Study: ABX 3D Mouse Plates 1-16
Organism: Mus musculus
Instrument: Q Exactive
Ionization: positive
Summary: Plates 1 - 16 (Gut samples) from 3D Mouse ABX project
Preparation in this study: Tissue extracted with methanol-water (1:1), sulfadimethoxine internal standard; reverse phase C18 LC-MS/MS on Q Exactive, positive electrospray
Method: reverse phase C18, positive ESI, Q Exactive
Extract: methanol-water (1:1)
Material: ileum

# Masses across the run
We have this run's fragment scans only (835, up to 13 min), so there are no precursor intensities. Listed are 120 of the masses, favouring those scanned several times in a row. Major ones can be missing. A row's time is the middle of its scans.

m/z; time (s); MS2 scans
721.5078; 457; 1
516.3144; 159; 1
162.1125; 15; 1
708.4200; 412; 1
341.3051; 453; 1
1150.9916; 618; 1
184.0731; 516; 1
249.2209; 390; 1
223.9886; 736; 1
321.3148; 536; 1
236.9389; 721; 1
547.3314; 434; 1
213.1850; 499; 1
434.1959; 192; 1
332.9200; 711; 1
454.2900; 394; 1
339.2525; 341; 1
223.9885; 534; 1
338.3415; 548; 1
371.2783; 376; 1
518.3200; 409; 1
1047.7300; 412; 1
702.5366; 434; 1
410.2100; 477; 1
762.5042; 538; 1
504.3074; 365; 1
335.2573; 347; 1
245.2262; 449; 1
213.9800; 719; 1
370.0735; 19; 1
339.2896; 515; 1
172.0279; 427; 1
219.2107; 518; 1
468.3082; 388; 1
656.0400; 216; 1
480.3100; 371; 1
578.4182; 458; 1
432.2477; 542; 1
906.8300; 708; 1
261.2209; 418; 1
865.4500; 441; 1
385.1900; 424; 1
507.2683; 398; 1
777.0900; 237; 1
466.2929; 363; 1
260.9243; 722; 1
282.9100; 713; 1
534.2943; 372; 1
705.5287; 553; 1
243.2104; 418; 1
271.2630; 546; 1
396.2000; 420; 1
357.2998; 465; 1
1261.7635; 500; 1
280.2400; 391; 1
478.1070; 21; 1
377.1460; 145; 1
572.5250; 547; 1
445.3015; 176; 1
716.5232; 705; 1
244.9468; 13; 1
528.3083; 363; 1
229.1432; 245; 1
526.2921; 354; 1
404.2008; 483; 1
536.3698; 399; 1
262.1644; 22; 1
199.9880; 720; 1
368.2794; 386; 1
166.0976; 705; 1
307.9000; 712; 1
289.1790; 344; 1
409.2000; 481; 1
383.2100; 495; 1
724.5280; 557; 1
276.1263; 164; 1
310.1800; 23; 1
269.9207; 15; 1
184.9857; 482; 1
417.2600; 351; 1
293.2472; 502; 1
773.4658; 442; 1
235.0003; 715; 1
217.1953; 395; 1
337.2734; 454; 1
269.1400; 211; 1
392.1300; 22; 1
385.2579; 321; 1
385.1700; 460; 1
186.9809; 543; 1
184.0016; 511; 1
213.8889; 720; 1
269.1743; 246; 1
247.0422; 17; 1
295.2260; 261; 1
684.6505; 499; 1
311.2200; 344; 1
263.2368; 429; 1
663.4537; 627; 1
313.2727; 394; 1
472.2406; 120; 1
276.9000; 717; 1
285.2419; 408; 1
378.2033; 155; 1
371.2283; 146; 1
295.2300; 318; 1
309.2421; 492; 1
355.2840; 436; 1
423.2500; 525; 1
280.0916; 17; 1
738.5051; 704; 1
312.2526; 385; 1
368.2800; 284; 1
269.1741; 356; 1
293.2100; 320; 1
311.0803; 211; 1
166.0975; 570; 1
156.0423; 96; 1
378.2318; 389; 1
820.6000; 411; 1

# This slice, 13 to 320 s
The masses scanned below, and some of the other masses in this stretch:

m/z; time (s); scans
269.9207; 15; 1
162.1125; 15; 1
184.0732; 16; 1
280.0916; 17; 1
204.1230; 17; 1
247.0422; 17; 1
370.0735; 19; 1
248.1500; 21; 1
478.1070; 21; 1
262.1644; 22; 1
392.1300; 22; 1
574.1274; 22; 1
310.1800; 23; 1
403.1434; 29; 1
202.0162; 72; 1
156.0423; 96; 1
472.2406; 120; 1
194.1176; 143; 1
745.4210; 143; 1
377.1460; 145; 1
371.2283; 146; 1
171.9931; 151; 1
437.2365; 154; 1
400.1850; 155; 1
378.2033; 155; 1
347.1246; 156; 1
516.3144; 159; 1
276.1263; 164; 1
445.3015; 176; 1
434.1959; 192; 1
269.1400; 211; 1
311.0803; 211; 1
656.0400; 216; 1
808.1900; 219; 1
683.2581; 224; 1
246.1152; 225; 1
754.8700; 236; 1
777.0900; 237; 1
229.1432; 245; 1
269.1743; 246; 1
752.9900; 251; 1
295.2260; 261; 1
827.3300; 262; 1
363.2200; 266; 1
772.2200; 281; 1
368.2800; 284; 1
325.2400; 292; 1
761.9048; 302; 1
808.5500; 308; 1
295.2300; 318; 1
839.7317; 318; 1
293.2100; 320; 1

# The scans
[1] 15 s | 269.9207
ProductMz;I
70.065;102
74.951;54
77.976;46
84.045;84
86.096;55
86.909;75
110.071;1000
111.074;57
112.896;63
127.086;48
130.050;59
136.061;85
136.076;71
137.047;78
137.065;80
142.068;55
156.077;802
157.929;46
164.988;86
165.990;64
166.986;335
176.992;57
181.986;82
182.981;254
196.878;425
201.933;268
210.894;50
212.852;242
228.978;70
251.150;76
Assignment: Unassigned.

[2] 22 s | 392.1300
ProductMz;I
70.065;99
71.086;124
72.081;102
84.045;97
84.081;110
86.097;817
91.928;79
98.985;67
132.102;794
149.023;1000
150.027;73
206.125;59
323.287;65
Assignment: Candidate ion formulas, none certain: C14H22N3O10+, score 0.81. Top candidate: [M+H]+ of C14H21N3O10. Assuming C14H22N3O10+: peaks explained: 149.023 C8H5O3+, 132.102 C6H14NO2+, 86.097 C5H12N+, 84.081 C5H10N+, 84.045 C4H6NO+, 72.081 C4H10N+, 71.086 C5H11+, 70.065 C4H8N+.

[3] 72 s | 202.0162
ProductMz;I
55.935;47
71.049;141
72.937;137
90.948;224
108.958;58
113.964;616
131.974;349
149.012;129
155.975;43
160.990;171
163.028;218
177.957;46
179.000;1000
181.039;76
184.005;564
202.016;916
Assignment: Probably not a sample metabolite as such: iron adduct ion, FeC6H12NO3+.

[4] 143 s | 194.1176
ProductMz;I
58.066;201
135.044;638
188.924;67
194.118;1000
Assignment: Tentatively (4-carboxyphenyl)methyl-trimethylazanium, C[N+](C)(C)Cc1ccc(C(=O)O)cc1 (C11H16NO2, [M]+).
Peaks:
- m/z 58.066 C3H8N+
- m/z 135.044 C8H7O2+ (loss of C3H9N)
- m/z 194.118 precursor
Ranked candidates for C11H16NO2 [M]+:
- 57% (4-carboxyphenyl)methyl-trimethylazanium, C[N+](C)(C)Cc1ccc(C(=O)O)cc1
- 6% (3-carboxyphenyl)methyl-trimethylazanium, C[N+](C)(C)Cc1cccc(C(=O)O)c1
- 37% something else

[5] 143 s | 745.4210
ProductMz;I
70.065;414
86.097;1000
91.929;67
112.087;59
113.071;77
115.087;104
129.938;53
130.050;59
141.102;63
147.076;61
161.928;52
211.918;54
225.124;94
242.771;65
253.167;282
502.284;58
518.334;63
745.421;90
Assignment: Best ion formula, uncertain: C31H57N10O11+.
Peaks:
- m/z 70.065 C4H8N+
- m/z 86.097 C5H12N+
- m/z 112.087 C5H10N3+
- m/z 113.071 C5H9N2O+
- m/z 115.087 C5H11N2O+
- m/z 130.050 C5H8NO3+
- m/z 141.102 C7H13N2O+
- m/z 147.076 C5H11N2O3+
- m/z 225.124 C11H17N2O3+
- m/z 253.167 C12H21N4O2+
- m/z 502.284 C17H40N7O10+
- m/z 745.421 precursor

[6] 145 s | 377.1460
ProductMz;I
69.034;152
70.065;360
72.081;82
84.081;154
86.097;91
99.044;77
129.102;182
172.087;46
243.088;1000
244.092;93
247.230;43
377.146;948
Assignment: Tentatively Riboflavin, Cc1cc2nc3c(=O)[nH]c(=O)nc-3n(CC(O)C(O)C(O)CO)c2cc1C (C17H20N4O6, [M+H]+). Likely class: Pteridines and derivatives. This scan alone may not settle the call.
Peaks:
- m/z 69.034 C4H5O+
- m/z 70.065 C4H8N+
- m/z 72.081 C4H10N+
- m/z 84.081 C5H10N+
- m/z 86.097 C5H12N+
- m/z 99.044 C5H7O2+
- m/z 129.102 C6H13N2O+
- m/z 172.087 C10H10N3+
- m/z 243.088 C12H11N4O2+
- m/z 377.146 precursor
Ranked candidates for C17H20N4O6 [M+H]+:
- 65% Riboflavin, Cc1cc2nc3c(=O)[nH]c(=O)nc-3n(CC(O)C(O)C(O)CO)c2cc1C
- 8% Cc1cc2nc3[nH]c(=O)n(CC(O)C(O)C(O)CO)c(=O)c3nc2cc1C
- 6% Cc1cc2nc(-c3nnco3)c(=O)n(CC(O)C(O)C(O)CO)c2cc1C
- 3% Cc1cccc2c1nc1c(=O)n(C)c(=O)nc-1n2CC(O)C(O)C(O)CO
- 18% something else

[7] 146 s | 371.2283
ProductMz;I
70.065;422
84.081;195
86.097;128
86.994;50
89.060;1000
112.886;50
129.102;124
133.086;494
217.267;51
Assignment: Candidate ion formulas, none certain: C17H31N4O5+, score 0.64. Top candidate: [M+H]+ of C17H30N4O5. Assuming C17H31N4O5+: assigned product ions: 129.102 C6H13N2O+, 86.097 C5H12N+, 84.081 C5H10N+, 70.065 C4H8N+.

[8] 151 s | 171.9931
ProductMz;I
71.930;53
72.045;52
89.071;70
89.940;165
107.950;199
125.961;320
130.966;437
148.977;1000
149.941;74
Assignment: Reads as inorganic or metal-containing ion.

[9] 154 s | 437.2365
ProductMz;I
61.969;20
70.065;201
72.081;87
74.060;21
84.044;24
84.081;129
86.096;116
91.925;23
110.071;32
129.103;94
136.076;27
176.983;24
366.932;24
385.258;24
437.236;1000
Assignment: Candidate ion formulas, none certain: C25H33N4OS+, score 0.41. By mass alone: 136.076 C8H10NO+, 129.103 C6H13N2O+, 110.071 C5H8N3+, 86.096 C5H12N+, 84.081 C5H10N+, 84.044 C4H6NO+, 74.060 C3H8NO+, 72.081 C4H10N+, 70.065 C4H8N+.

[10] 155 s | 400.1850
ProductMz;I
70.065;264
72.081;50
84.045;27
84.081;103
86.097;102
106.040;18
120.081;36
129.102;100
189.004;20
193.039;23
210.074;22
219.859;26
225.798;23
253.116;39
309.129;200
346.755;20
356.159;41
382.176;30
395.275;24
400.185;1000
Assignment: Best ion formula, uncertain: C19H27N3NaO5+. This scan alone may not settle the call.
Peaks:
- m/z 70.065 C4H8N+
- m/z 72.081 C4H10N+
- m/z 84.045 C4H6NO+
- m/z 84.081 C5H10N+
- m/z 86.097 C5H12N+
- m/z 106.040 C5H4N3+
- m/z 120.081 C8H10N+
- m/z 129.102 C6H13N2O+
- m/z 210.074 C8H13NNaO4+
- m/z 253.116 C10H18N2NaO4+
- m/z 309.129 C12H20N3NaO5+•
- m/z 400.185 precursor

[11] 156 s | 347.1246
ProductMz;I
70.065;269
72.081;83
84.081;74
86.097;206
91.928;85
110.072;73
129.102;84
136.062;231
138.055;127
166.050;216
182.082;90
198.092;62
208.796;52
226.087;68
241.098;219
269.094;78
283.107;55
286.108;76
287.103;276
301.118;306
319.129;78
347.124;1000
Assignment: Best ion formula, uncertain: C17H19N2O6+. This scan alone may not settle the call.
Peaks:
- m/z 70.065 C4H8N+
- m/z 72.081 C4H10N+
- m/z 84.081 C5H10N+
- m/z 86.097 C5H12N+
- m/z 129.102 C6H13N2O+
- m/z 138.055 C7H8NO2+
- m/z 166.050 C8H8NO3+
- m/z 182.082 C9H12NO3+
- m/z 198.092 C13H12NO+
- m/z 226.087 C14H12NO2+
- m/z 241.098 C14H13N2O2+
- m/z 283.107 C16H15N2O3+ (loss of CH2O2 + H2O)
- m/z 286.108 C16H16NO4+ (loss of CH3NO2)
- m/z 287.103 C15H15N2O4+ (loss of C2H4O2)
- m/z 301.118 C16H17N2O4+ (loss of CH2O2)
- m/z 319.129 C16H19N2O5+ (loss of CO)
- m/z 347.124 precursor

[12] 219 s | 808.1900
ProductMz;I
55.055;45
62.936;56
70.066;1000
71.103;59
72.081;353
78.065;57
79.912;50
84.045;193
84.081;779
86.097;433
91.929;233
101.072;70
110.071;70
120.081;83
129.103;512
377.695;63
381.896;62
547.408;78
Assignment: By mass alone: 129.103 C6H13N2O+, 120.081 C8H10N+, 110.071 C5H8N3+, 101.072 C4H9N2O+, 86.097 C5H12N+, 84.081 C5H10N+, 84.045 C4H6NO+, 72.081 C4H10N+, 70.066 C4H8N+.

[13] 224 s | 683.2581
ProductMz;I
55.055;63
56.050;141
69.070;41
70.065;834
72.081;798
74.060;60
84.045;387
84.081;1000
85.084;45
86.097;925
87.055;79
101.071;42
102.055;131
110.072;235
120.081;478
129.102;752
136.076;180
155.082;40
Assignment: By mass alone: 136.076 C8H10NO+, 129.102 C6H13N2O+, 120.081 C8H10N+, 102.055 C4H8NO2+, 87.055 C3H7N2O+, 86.097 C5H12N+, 84.081 C5H10N+, 84.045 C4H6NO+, 74.060 C3H8NO+, 72.081 C4H10N+, 70.065 C4H8N+, 56.050 C3H6N+, 55.055 C4H7+.

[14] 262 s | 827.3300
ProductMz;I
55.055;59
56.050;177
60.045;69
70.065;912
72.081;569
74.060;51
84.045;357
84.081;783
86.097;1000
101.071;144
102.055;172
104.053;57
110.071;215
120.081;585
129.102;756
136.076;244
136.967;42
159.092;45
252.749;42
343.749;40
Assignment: By mass alone: 136.076 C8H10NO+, 129.102 C6H13N2O+, 120.081 C8H10N+, 110.071 C5H8N3+, 102.055 C4H8NO2+, 101.071 C4H9N2O+, 86.097 C5H12N+, 84.081 C5H10N+, 84.045 C4H6NO+, 74.060 C3H8NO+, 72.081 C4H10N+, 70.065 C4H8N+, 60.045 C2H6NO+, 56.050 C3H6N+, 55.055 C4H7+.

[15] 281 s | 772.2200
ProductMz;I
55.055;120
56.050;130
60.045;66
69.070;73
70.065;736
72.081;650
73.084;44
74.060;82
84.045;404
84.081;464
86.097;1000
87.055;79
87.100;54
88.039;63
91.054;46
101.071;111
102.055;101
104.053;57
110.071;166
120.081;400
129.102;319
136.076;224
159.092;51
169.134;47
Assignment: By mass alone: 159.092 C10H11N2+, 136.076 C8H10NO+, 129.102 C6H13N2O+, 120.081 C8H10N+, 110.071 C5H8N3+, 102.055 C4H8NO2+, 101.071 C4H9N2O+, 88.039 C3H6NO2+, 87.055 C3H7N2O+, 86.097 C5H12N+, 84.081 C5H10N+, 84.045 C4H6NO+, 74.060 C3H8NO+, 72.081 C4H10N+, 70.065 C4H8N+, 69.070 C5H9+, 60.045 C2H6NO+, 56.050 C3H6N+, 55.055 C4H7+.

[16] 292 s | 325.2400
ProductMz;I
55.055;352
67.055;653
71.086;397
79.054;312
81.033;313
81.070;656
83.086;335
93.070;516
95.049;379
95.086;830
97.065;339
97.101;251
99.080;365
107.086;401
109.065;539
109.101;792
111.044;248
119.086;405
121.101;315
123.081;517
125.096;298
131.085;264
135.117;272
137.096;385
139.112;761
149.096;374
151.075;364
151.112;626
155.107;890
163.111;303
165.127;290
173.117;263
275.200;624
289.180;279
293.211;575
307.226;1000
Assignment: By mass alone: 135.117 C10H15+, 123.081 C8H11O+, 121.101 C9H13+, 119.086 C9H11+, 111.044 C6H7O2+, 109.101 C8H13+, 109.065 C7H9O+, 107.086 C8H11+, 99.080 C6H11O+, 97.101 C7H13+, 97.065 C6H9O+, 95.086 C7H11+, 93.070 C7H9+, 83.086 C6H11+, 81.070 C6H9+, 81.033 C5H5O+, 79.054 C6H7+, 71.086 C5H11+, 67.055 C5H7+, 55.055 C4H7+.

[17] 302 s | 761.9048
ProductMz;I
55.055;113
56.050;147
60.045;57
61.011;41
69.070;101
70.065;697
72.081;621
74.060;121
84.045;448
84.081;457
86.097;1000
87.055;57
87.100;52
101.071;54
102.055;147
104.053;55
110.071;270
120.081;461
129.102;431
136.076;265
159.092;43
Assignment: By mass alone: 136.076 C8H10NO+, 129.102 C6H13N2O+, 120.081 C8H10N+, 110.071 C5H8N3+, 102.055 C4H8NO2+, 101.071 C4H9N2O+, 87.055 C3H7N2O+, 86.097 C5H12N+, 84.081 C5H10N+, 84.045 C4H6NO+, 74.060 C3H8NO+, 72.081 C4H10N+, 70.065 C4H8N+, 69.070 C5H9+, 60.045 C2H6NO+, 56.050 C3H6N+, 55.055 C4H7+.

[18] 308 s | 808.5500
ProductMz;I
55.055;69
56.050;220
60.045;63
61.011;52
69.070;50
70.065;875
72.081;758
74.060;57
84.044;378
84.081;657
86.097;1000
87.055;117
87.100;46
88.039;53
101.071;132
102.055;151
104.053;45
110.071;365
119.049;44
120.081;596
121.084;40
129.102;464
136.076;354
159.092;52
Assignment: By mass alone: 159.092 C10H11N2+, 136.076 C8H10NO+, 129.102 C6H13N2O+, 120.081 C8H10N+, 110.071 C5H8N3+, 102.055 C4H8NO2+, 101.071 C4H9N2O+, 88.039 C3H6NO2+, 87.055 C3H7N2O+, 86.097 C5H12N+, 84.081 C5H10N+, 84.044 C4H6NO+, 74.060 C3H8NO+, 72.081 C4H10N+, 70.065 C4H8N+, 60.045 C2H6NO+, 56.050 C3H6N+, 55.055 C4H7+.

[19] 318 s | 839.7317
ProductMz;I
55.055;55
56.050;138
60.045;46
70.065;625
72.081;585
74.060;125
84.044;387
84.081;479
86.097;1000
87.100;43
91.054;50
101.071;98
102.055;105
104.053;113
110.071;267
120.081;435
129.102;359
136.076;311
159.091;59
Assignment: By mass alone: 159.091 C10H11N2+, 136.076 C8H10NO+, 129.102 C6H13N2O+, 120.081 C8H10N+, 110.071 C5H8N3+, 102.055 C4H8NO2+, 101.071 C4H9N2O+, 91.054 C7H7+, 86.097 C5H12N+, 84.081 C5H10N+, 84.044 C4H6NO+, 74.060 C3H8NO+, 72.081 C4H10N+, 70.065 C4H8N+, 56.050 C3H6N+, 55.055 C4H7+.

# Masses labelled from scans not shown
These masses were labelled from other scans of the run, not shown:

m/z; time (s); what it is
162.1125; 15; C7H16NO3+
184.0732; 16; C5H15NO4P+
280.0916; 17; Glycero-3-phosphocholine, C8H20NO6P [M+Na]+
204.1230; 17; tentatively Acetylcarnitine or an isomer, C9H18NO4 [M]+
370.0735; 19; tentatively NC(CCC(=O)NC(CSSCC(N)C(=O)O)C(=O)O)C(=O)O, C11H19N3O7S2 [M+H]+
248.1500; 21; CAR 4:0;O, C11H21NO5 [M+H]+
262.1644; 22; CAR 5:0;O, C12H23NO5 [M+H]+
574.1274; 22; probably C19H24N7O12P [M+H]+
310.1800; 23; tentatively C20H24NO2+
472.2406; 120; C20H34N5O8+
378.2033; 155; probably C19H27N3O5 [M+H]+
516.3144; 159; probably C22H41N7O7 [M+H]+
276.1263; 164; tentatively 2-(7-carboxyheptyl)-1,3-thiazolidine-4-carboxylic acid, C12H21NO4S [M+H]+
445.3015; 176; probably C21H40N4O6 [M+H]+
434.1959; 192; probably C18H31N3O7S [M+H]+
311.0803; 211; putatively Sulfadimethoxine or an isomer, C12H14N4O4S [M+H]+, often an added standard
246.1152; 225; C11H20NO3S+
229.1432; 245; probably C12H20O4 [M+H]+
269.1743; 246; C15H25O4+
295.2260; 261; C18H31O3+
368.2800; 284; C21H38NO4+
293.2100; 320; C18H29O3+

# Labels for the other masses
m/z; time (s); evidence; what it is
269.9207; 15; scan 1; no label
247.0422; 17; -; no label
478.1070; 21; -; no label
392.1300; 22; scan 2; no label
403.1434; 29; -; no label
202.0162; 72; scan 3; probably an iron adduct ion
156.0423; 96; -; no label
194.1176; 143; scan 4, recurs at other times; tentatively (4-carboxyphenyl)methyl-trimethylazanium, C11H16NO2 [M]+, usually a lab contaminant (perhaps background, or a peak's tail)
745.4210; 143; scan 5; tentatively C31H57N10O11+
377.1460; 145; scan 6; tentatively Riboflavin, C17H20N4O6 [M+H]+
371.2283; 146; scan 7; no label
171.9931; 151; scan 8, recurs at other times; probably an inorganic or metal-containing ion (perhaps background, or a peak's tail)
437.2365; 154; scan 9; no label
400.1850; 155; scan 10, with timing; probably [M+Na]+ of the molecule that gives 378.2033 (C19H27N3O5)
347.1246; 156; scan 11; tentatively C17H19N2O6+
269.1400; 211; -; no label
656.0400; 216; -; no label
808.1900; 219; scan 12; no label
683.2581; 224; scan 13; no label
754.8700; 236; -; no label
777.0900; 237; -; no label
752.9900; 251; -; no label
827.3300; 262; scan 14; no label
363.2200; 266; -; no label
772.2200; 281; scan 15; no label
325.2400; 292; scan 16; no label
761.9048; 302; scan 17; no label
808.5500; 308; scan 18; no label
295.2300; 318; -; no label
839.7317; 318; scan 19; no label

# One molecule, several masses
- At 155 s, 2 masses probably come from one molecule, C19H27N3O5: 378.2033 [M+H]+ and 400.1850 [M+Na]+.